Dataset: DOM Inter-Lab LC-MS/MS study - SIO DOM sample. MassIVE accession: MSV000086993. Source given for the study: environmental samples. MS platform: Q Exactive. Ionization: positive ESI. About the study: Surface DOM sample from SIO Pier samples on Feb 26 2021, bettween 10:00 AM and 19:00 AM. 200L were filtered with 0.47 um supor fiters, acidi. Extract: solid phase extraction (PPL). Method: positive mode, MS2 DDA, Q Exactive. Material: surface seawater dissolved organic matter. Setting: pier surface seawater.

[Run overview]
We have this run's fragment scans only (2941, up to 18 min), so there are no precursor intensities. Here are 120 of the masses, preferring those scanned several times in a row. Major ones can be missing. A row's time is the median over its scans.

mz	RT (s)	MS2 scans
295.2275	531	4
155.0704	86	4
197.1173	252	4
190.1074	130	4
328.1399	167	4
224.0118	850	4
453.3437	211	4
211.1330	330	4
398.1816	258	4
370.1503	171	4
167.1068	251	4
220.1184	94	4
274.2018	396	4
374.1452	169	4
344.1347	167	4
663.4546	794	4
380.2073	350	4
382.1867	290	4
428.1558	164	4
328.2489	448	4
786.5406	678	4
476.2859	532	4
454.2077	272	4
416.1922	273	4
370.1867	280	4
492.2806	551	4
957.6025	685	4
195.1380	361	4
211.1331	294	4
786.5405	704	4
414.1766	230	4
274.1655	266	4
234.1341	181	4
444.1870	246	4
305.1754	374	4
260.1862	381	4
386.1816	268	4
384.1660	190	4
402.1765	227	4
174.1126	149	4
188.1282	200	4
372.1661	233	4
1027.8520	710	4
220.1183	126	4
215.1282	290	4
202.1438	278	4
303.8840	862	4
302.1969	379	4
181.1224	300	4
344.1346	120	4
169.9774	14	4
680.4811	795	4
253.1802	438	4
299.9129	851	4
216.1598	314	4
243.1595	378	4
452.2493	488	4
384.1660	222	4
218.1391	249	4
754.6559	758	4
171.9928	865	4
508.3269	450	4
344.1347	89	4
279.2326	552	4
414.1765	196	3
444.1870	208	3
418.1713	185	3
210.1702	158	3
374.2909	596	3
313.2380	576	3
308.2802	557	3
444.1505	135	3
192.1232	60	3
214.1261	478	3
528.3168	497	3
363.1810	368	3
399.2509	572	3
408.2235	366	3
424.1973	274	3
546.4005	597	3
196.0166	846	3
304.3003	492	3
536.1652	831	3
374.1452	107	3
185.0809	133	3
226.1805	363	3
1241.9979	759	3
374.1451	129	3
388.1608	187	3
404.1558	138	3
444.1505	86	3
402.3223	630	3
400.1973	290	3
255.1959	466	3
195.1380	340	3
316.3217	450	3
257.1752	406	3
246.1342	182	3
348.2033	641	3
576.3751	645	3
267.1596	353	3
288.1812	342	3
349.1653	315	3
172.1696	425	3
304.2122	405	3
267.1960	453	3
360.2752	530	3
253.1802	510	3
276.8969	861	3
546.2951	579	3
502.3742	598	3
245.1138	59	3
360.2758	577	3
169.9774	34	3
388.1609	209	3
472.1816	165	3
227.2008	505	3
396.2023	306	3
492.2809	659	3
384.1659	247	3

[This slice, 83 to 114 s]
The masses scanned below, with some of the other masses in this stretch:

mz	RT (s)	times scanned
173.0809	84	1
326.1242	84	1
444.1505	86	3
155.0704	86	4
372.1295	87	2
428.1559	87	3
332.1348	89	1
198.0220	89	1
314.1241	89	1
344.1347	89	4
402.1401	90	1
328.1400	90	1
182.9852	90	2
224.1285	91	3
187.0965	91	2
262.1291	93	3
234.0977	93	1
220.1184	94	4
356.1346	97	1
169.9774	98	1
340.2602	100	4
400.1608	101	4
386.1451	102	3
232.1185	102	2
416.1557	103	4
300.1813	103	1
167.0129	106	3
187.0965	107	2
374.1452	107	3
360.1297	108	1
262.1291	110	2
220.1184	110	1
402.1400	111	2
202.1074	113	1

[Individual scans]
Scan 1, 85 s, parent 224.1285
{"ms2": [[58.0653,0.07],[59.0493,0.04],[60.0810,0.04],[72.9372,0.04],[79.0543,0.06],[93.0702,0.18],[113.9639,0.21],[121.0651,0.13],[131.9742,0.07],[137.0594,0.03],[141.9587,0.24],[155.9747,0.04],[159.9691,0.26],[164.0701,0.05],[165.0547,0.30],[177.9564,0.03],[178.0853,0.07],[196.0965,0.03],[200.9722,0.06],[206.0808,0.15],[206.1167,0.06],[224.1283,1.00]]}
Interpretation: The ion is C12H18NO3+.

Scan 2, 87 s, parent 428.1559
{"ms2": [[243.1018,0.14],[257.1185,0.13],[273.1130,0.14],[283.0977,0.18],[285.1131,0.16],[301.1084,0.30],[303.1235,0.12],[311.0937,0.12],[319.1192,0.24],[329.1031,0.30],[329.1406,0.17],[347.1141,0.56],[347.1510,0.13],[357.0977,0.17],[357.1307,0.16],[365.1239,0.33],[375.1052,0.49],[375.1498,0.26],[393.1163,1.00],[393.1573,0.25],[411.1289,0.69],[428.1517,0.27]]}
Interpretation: Ion C19H26NO10+, likely [M+NH4]+ of C19H22O10; structure open.
Annotated peaks: 428.1517: C19H26NO10+ precursor; 411.1289: C19H23O10+ (NH3 lost); 365.1239: C18H21O8+ (CH5NO2 lost); 357.0977: C19H17O7+; 347.1141: C18H19O7+; 329.1031: C18H17O6+; 303.1235: C17H19O5+; 301.1084: C17H17O5+; 285.1131: C17H17O4+; 283.0977: C17H15O4+; 273.1130: C16H17O4+; 257.1185: C16H17O3+; 243.1018: C15H15O3+

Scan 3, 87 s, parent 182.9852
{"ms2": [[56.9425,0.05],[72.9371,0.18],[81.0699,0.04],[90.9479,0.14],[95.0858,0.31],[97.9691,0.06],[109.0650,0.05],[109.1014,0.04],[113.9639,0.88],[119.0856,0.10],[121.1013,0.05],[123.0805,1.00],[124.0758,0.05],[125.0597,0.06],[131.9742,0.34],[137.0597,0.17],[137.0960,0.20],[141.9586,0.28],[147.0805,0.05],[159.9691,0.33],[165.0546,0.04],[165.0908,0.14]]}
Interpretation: Reads as inorganic or metal-containing ion.

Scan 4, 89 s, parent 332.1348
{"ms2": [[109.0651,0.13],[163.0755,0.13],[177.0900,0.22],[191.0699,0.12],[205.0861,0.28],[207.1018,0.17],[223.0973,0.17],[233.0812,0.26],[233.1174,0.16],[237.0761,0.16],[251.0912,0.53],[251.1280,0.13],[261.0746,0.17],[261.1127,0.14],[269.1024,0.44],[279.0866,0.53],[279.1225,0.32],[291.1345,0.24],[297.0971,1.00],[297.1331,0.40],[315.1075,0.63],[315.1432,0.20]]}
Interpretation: Ion C14H22NO8+, likely [M+NH4]+ of C14H18O8; structure open.
Annotated peaks: 315.1075: C14H19O8+ (NH3 lost); 297.0971: C14H17O7+ (H2O + NH3 lost); 279.0866: C14H15O6+ (2 H2O + NH3 lost); 269.1024: C13H17O6+ (CH5NO2 lost); 251.0912: C13H15O5+; 237.0761: C12H13O5+; 233.0812: C13H13O4+; 223.0973: C12H15O4+; 207.1018: C12H15O3+; 205.0861: C12H13O3+; 191.0699: C11H11O3+; 163.0755: C10H11O2+; 109.0651: C7H9O+

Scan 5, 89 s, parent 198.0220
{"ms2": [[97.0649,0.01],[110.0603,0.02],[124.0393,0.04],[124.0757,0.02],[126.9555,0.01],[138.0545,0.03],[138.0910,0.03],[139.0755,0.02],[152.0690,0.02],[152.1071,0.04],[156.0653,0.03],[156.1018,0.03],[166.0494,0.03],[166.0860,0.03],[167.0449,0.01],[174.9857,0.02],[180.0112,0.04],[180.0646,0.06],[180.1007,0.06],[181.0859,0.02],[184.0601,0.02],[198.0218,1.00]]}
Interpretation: Precursor loses H2O to 180.0112. Small ions: 124.0393 C6H6NO2+, 110.0603 C6H8NO+. Formula: undetermined. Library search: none.

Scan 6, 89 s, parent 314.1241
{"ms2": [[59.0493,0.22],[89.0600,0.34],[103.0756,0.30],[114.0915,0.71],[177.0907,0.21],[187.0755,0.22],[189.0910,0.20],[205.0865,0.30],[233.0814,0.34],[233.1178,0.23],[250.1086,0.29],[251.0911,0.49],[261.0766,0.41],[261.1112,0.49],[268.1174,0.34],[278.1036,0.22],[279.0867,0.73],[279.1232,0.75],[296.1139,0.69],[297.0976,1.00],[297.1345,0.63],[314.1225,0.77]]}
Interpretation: The ion is C14H20NO7+.
Annotated peaks: 314.1225: C14H20NO7+ precursor; 297.0976: C14H17O7+ (NH3 lost); 296.1139: C14H18NO6+ (H2O lost); 279.0867: C14H15O6+ (H2O + NH3 lost); 278.1036: C14H16NO5+ (2 H2O lost); 268.1174: C13H18NO5+ (CH2O2 lost); 261.0766: C14H13O5+ (2 H2O + NH3 lost); 251.0911: C13H15O5+ (CH5NO2 lost); 233.0814: C13H13O4+; 205.0865: C12H13O3+; 189.0910: C12H13O2+; 187.0755: C12H11O2+; 177.0907: C11H13O2+; 103.0756: C5H11O2+; 89.0600: C4H9O2+; 59.0493: C3H7O+

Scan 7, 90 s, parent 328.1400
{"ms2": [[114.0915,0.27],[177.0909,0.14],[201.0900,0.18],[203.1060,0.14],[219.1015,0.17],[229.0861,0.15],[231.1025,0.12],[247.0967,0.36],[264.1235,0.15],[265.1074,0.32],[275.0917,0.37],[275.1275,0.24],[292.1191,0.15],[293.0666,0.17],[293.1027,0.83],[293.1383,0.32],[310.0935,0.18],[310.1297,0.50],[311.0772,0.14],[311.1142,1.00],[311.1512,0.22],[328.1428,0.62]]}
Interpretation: Precursor loses NH3 to 311.1142, H2O to 310.1297, H2O + NH3 to 293.1027, 2 H2O to 292.1191. Small ions: 114.0915 C6H12NO+. Formula: undetermined. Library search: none.

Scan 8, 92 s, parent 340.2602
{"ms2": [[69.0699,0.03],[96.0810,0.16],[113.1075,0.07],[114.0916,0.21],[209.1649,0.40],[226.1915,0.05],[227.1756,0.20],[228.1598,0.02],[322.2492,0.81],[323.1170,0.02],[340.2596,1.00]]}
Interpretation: Likely O=C1CCCCCNC(=O)CCCCCNC(=O)CCCCCN1 (C18H33N3O3, [M+H]+). Likely class: Lactams.
Annotated peaks: 340.2596: C18H34N3O3+ precursor; 322.2492: C18H32N3O2+ (H2O lost); 227.1756: C12H23N2O2+; 226.1915: C12H24N3O+; 209.1649: C12H21N2O+; 114.0916: C6H12NO+; 113.1075: C6H13N2+; 96.0810: C6H10N+
Ranked candidates for C18H33N3O3 [M+H]+: O=C1CCCCCNC(=O)CCCCCNC(=O)CCCCCN1, p=0.75; none of these, p=0.25

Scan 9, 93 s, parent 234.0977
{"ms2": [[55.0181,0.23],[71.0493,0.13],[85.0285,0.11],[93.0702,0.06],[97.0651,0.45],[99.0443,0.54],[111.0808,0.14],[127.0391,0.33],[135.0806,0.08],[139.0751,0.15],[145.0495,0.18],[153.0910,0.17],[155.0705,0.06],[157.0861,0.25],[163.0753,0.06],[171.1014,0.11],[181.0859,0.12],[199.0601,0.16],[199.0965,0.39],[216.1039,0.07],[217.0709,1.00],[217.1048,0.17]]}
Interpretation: Ion C9H16NO6+, likely [M+NH4]+ of C9H12O6; structure open.
Annotated peaks: 217.0709: C9H13O6+ (NH3 lost); 199.0601: C9H11O5+ (H2O + NH3 lost); 157.0861: C8H13O3+ (CH3NO3 lost); 155.0705: C8H11O3+ (CH5NO3 lost); 145.0495: C6H9O4+ (C3H7NO2 lost); 139.0751: C8H11O2+ (CH5NO4 lost); 127.0391: C6H7O3+; 111.0808: C7H11O+; 99.0443: C5H7O2+; 97.0651: C6H9O+; 93.0702: C7H9+; 85.0285: C4H5O2+; 71.0493: C4H7O+; 55.0181: C3H3O+

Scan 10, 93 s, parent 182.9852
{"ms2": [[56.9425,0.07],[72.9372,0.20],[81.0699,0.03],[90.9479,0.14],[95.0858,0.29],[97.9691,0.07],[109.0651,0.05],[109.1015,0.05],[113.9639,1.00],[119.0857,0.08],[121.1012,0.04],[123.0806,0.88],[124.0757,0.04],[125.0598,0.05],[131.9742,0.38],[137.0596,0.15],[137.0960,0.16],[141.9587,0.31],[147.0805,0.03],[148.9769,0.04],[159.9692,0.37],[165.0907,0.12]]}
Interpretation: Reads as inorganic or metal-containing ion.

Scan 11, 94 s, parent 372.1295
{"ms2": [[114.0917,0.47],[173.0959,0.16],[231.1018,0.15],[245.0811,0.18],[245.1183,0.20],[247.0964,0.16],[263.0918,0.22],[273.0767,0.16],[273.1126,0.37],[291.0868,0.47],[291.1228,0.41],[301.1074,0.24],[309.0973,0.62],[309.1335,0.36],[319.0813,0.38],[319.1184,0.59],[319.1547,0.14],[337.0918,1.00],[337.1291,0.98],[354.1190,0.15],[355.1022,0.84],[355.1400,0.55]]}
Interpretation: The ion is C16H22NO9+.
Annotated peaks: 355.1022: C16H19O9+ (NH3 lost); 354.1190: C16H20NO8+ (H2O lost); 337.0918: C16H17O8+ (H2O + NH3 lost); 319.0813: C16H15O7+ (2 H2O + NH3 lost); 309.0973: C15H17O7+ (CH5NO2 lost); 291.0868: C15H15O6+; 273.0767: C15H13O5+; 263.0918: C14H15O5+; 247.0964: C14H15O4+; 245.1183: C15H17O3+; 245.0811: C14H13O4+; 231.1018: C14H15O3+; 173.0959: C12H13O+

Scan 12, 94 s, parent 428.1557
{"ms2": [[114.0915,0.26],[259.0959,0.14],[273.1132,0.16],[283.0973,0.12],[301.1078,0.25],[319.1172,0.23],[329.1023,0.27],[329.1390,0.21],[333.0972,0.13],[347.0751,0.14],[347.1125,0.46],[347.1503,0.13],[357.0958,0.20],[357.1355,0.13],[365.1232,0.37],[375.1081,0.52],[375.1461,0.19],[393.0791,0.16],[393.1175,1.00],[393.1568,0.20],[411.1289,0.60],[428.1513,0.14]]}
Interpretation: The ion is C19H26NO10+.
Annotated peaks: 428.1513: C19H26NO10+ precursor; 411.1289: C19H23O10+ (NH3 lost); 393.1175: C19H21O9+ (H2O + NH3 lost); 375.1081: C19H19O8+ (2 H2O + NH3 lost); 365.1232: C18H21O8+ (CH5NO2 lost); 357.0958: C19H17O7+; 347.1125: C18H19O7+; 347.0751: C17H15O8+; 333.0972: C17H17O7+; 329.1023: C18H17O6+; 319.1172: C17H19O6+; 301.1078: C17H17O5+; 283.0973: C17H15O4+; 273.1132: C16H17O4+; 259.0959: C15H15O4+

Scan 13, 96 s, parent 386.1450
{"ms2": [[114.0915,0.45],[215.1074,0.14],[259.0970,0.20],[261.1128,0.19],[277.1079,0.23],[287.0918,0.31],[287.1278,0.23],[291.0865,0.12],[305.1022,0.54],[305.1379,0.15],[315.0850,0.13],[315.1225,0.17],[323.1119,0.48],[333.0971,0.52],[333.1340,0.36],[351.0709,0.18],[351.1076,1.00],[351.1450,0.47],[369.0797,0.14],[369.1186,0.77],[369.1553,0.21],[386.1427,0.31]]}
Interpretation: The ion is C17H24NO9+.
Annotated peaks: 386.1427: C17H24NO9+ precursor; 369.1186: C17H21O9+ (NH3 lost); 351.1076: C17H19O8+ (H2O + NH3 lost); 333.0971: C17H17O7+ (2 H2O + NH3 lost); 323.1119: C16H19O7+ (CH5NO2 lost); 305.1022: C16H17O6+; 291.0865: C15H15O6+; 287.0918: C16H15O5+; 277.1079: C15H17O5+; 261.1128: C15H17O4+; 259.0970: C15H15O4+; 215.1074: C14H15O2+

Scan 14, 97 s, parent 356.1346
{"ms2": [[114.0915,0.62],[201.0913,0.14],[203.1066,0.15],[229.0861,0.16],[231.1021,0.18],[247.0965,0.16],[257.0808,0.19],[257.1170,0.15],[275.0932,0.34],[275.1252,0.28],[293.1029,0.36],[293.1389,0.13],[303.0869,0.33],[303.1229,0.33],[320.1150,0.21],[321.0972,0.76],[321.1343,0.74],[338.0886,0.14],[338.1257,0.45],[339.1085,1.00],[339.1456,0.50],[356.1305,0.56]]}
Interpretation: Precursor loses NH3 to 339.1085, H2O + NH3 to 321.0972. Small ions: 114.0915 C6H12NO+. Formula: undetermined. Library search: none.

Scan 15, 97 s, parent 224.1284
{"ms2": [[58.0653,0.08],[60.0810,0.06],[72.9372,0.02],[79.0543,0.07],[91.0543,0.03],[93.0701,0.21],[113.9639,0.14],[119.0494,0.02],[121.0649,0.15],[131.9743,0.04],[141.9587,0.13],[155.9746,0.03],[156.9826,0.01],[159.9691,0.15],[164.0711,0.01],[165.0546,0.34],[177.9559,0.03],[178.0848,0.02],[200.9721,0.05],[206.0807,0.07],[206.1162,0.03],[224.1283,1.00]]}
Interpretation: The ion is C12H18NO3+.
Annotated peaks: 224.1283: C12H18NO3+ precursor; 165.0546: C9H9O3+ (C3H9N lost); 164.0711: C9H10NO2+ (C3H8O lost); 121.0649: C8H9O+; 119.0494: C8H7O+; 93.0701: C7H9+; 91.0543: C7H7+; 79.0543: C6H7+; 60.0810: C3H10N+; 58.0653: C3H8N+

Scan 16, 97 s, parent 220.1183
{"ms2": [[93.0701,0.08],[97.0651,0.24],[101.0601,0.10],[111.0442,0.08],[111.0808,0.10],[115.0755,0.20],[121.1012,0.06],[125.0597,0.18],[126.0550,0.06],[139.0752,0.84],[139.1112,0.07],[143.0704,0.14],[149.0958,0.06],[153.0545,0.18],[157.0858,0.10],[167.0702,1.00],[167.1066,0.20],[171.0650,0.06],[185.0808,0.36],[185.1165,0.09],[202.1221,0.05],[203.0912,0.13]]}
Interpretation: The ion is C9H18NO5+.
Annotated peaks: 203.0912: C9H15O5+ (NH3 lost); 185.0808: C9H13O4+ (H2O + NH3 lost); 171.0650: C8H11O4+; 167.0702: C9H11O3+ (2 H2O + NH3 lost); 157.0858: C8H13O3+ (CH5NO2 lost); 153.0545: C8H9O3+; 143.0704: C7H11O3+ (C2H7NO2 lost); 139.0752: C8H11O2+; 125.0597: C7H9O2+; 115.0755: C6H11O2+; 111.0808: C7H11O+; 111.0442: C6H7O2+; 101.0601: C5H9O2+; 97.0651: C6H9O+; 93.0701: C7H9+

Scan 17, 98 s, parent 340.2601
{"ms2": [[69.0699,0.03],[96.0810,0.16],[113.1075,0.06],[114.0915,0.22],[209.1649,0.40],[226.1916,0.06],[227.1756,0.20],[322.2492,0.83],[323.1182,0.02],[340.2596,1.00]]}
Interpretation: Likely O=C1CCCCCNC(=O)CCCCCNC(=O)CCCCCN1 (C18H33N3O3, [M+H]+). Likely class: Lactams.
Annotated peaks: 340.2596: C18H34N3O3+ precursor; 322.2492: C18H32N3O2+ (H2O lost); 227.1756: C12H23N2O2+; 226.1916: C12H24N3O+; 209.1649: C12H21N2O+; 114.0915: C6H12NO+; 113.1075: C6H13N2+; 96.0810: C6H10N+
Ranked candidates for C18H33N3O3 [M+H]+: O=C1CCCCCNC(=O)CCCCCNC(=O)CCCCCN1, p=0.75; none of these, p=0.25

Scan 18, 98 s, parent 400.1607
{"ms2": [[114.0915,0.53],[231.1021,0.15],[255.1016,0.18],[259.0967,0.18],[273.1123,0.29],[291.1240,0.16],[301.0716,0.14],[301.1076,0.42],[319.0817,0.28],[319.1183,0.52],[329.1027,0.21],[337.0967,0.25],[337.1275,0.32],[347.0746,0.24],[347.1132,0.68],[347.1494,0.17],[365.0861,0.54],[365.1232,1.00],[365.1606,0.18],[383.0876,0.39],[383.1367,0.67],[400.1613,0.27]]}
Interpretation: The ion is C18H26NO9+.
Annotated peaks: 400.1613: C18H26NO9+ precursor; 365.1232: C18H21O8+ (H2O + NH3 lost); 347.1132: C18H19O7+ (2 H2O + NH3 lost); 337.1275: C17H21O7+ (CH5NO2 lost); 329.1027: C18H17O6+; 319.1183: C17H19O6+; 319.0817: C16H15O7+; 301.1076: C17H17O5+; 301.0716: C16H13O6+; 291.1240: C16H19O5+; 273.1123: C16H17O4+; 259.0967: C15H15O4+; 255.1016: C16H15O3+; 231.1021: C14H15O3+

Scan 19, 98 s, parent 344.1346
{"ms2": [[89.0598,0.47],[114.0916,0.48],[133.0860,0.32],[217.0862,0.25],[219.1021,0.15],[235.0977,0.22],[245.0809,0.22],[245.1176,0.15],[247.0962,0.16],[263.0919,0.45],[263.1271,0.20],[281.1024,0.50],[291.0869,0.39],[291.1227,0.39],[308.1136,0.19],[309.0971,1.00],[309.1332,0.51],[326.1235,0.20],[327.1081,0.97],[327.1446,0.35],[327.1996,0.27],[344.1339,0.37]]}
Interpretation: The ion is C15H22NO8+.
Annotated peaks: 344.1339: C15H22NO8+ precursor; 327.1081: C15H19O8+ (NH3 lost); 326.1235: C15H20NO7+ (H2O lost); 309.0971: C15H17O7+ (H2O + NH3 lost); 308.1136: C15H18NO6+ (2 H2O lost); 291.0869: C15H15O6+ (2 H2O + NH3 lost); 281.1024: C14H17O6+ (CH5NO2 lost); 263.0919: C14H15O5+; 247.0962: C14H15O4+; 245.0809: C14H13O4+; 235.0977: C13H15O4+; 219.1021: C13H15O3+; 217.0862: C13H13O3+; 133.0860: C6H13O3+; 89.0598: C4H9O2+

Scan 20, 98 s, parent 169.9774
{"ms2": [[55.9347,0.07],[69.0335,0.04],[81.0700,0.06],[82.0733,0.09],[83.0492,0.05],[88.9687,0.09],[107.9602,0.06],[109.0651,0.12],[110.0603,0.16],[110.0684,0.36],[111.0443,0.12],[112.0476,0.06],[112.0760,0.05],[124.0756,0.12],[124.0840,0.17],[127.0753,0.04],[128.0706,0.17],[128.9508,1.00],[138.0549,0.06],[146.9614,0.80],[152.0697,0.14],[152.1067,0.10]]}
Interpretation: Probably not a sample metabolite as such: iron adduct ion, FeC4H6N2O2+.

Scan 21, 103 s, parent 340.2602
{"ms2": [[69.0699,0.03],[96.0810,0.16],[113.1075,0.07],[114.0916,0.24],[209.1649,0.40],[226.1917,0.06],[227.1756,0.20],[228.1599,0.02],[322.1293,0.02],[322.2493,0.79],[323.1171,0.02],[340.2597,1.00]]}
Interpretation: Likely O=C1CCCCCNC(=O)CCCCCNC(=O)CCCCCN1 (C18H33N3O3, [M+H]+). Likely class: Lactams.
Annotated peaks: 340.2597: C18H34N3O3+ precursor; 322.2493: C18H32N3O2+ (H2O lost); 227.1756: C12H23N2O2+; 226.1917: C12H24N3O+; 209.1649: C12H21N2O+; 114.0916: C6H12NO+; 113.1075: C6H13N2+; 96.0810: C6H10N+
Ranked candidates for C18H33N3O3 [M+H]+: O=C1CCCCCNC(=O)CCCCCNC(=O)CCCCCN1, p=0.75; none of these, p=0.25

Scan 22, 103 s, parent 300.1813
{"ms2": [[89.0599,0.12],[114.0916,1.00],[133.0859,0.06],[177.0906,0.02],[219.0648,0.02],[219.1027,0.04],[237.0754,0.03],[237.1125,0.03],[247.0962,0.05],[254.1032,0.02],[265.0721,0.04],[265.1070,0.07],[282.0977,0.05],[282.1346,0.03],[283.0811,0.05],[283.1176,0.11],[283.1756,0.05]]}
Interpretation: The ion is C15H26NO5+.
Annotated peaks: 219.1027: C13H15O3+; 133.0859: C6H13O3+; 89.0599: C4H9O2+

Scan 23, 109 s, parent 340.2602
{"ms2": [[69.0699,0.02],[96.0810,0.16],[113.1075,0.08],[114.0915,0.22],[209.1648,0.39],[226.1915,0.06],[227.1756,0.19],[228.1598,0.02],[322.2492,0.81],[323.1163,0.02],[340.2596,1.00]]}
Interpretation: Likely O=C1CCCCCNC(=O)CCCCCNC(=O)CCCCCN1 (C18H33N3O3, [M+H]+). Likely class: Lactams.
Annotated peaks: 340.2596: C18H34N3O3+ precursor; 322.2492: C18H32N3O2+ (H2O lost); 227.1756: C12H23N2O2+; 226.1915: C12H24N3O+; 209.1648: C12H21N2O+; 114.0915: C6H12NO+; 113.1075: C6H13N2+; 96.0810: C6H10N+
Ranked candidates for C18H33N3O3 [M+H]+: O=C1CCCCCNC(=O)CCCCCNC(=O)CCCCCN1, p=0.75; none of these, p=0.25

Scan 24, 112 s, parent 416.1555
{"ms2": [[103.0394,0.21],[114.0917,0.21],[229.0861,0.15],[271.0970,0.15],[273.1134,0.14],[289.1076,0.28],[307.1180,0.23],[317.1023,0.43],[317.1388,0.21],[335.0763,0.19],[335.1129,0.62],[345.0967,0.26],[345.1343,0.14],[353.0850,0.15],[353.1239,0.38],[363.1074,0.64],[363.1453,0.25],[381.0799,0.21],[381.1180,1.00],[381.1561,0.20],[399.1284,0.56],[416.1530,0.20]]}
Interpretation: The ion is C18H26NO10+.
Annotated peaks: 416.1530: C18H26NO10+ precursor; 399.1284: C18H23O10+ (NH3 lost); 381.1180: C18H21O9+ (H2O + NH3 lost); 363.1074: C18H19O8+ (2 H2O + NH3 lost); 353.1239: C17H21O8+ (CH5NO2 lost); 345.0967: C18H17O7+; 335.1129: C17H19O7+; 335.0763: C16H15O8+; 317.1023: C17H17O6+; 307.1180: C16H19O6+; 289.1076: C16H17O5+; 273.1134: C16H17O4+; 271.0970: C16H15O4+; 103.0394: C4H7O3+

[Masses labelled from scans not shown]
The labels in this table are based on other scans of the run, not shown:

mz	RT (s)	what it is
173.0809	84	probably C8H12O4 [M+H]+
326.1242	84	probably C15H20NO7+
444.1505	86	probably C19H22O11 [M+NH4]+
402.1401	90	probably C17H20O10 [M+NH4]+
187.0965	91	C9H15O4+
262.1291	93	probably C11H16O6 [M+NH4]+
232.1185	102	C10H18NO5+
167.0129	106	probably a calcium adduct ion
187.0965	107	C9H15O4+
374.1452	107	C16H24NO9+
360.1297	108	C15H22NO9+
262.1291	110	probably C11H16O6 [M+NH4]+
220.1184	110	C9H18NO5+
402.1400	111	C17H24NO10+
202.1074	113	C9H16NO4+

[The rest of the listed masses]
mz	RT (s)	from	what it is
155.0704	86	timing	probably [M+H-H2O]+ of the molecule that gives 173.0809 (C8H12O4)
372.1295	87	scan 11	C16H22NO9+
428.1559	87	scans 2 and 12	probably C19H22O10 [M+NH4]+
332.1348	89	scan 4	probably C14H18O8 [M+NH4]+
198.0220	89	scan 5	no label
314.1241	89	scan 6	C14H20NO7+
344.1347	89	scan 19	C15H22NO8+
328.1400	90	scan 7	no label
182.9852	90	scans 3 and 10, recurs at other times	probably an inorganic or metal-containing ion (perhaps background, or a peak's tail)
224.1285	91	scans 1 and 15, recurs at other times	probably C12H18NO3+ (perhaps background, or a peak's tail)
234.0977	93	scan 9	probably C9H12O6 [M+NH4]+
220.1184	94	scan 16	C9H18NO5+
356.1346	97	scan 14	no label
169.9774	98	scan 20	probably an iron adduct ion
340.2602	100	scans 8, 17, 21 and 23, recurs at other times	likely O=C1CCCCCNC(=O)CCCCCNC(=O)CCCCCN1, C18H33N3O3 [M+H]+, usually a lab contaminant (perhaps background, or a peak's tail)
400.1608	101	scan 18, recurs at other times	C18H26NO9+ (perhaps background, or a peak's tail)
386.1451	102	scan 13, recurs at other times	C17H24NO9+ (perhaps background, or a peak's tail)
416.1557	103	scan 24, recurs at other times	C18H26NO10+ (perhaps background, or a peak's tail)
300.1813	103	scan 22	C15H26NO5+

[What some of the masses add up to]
- At 84 s, 2 masses probably come from one molecule, C8H12O4: 173.0809 [M+H]+ and 155.0704 [M+H-H2O]+.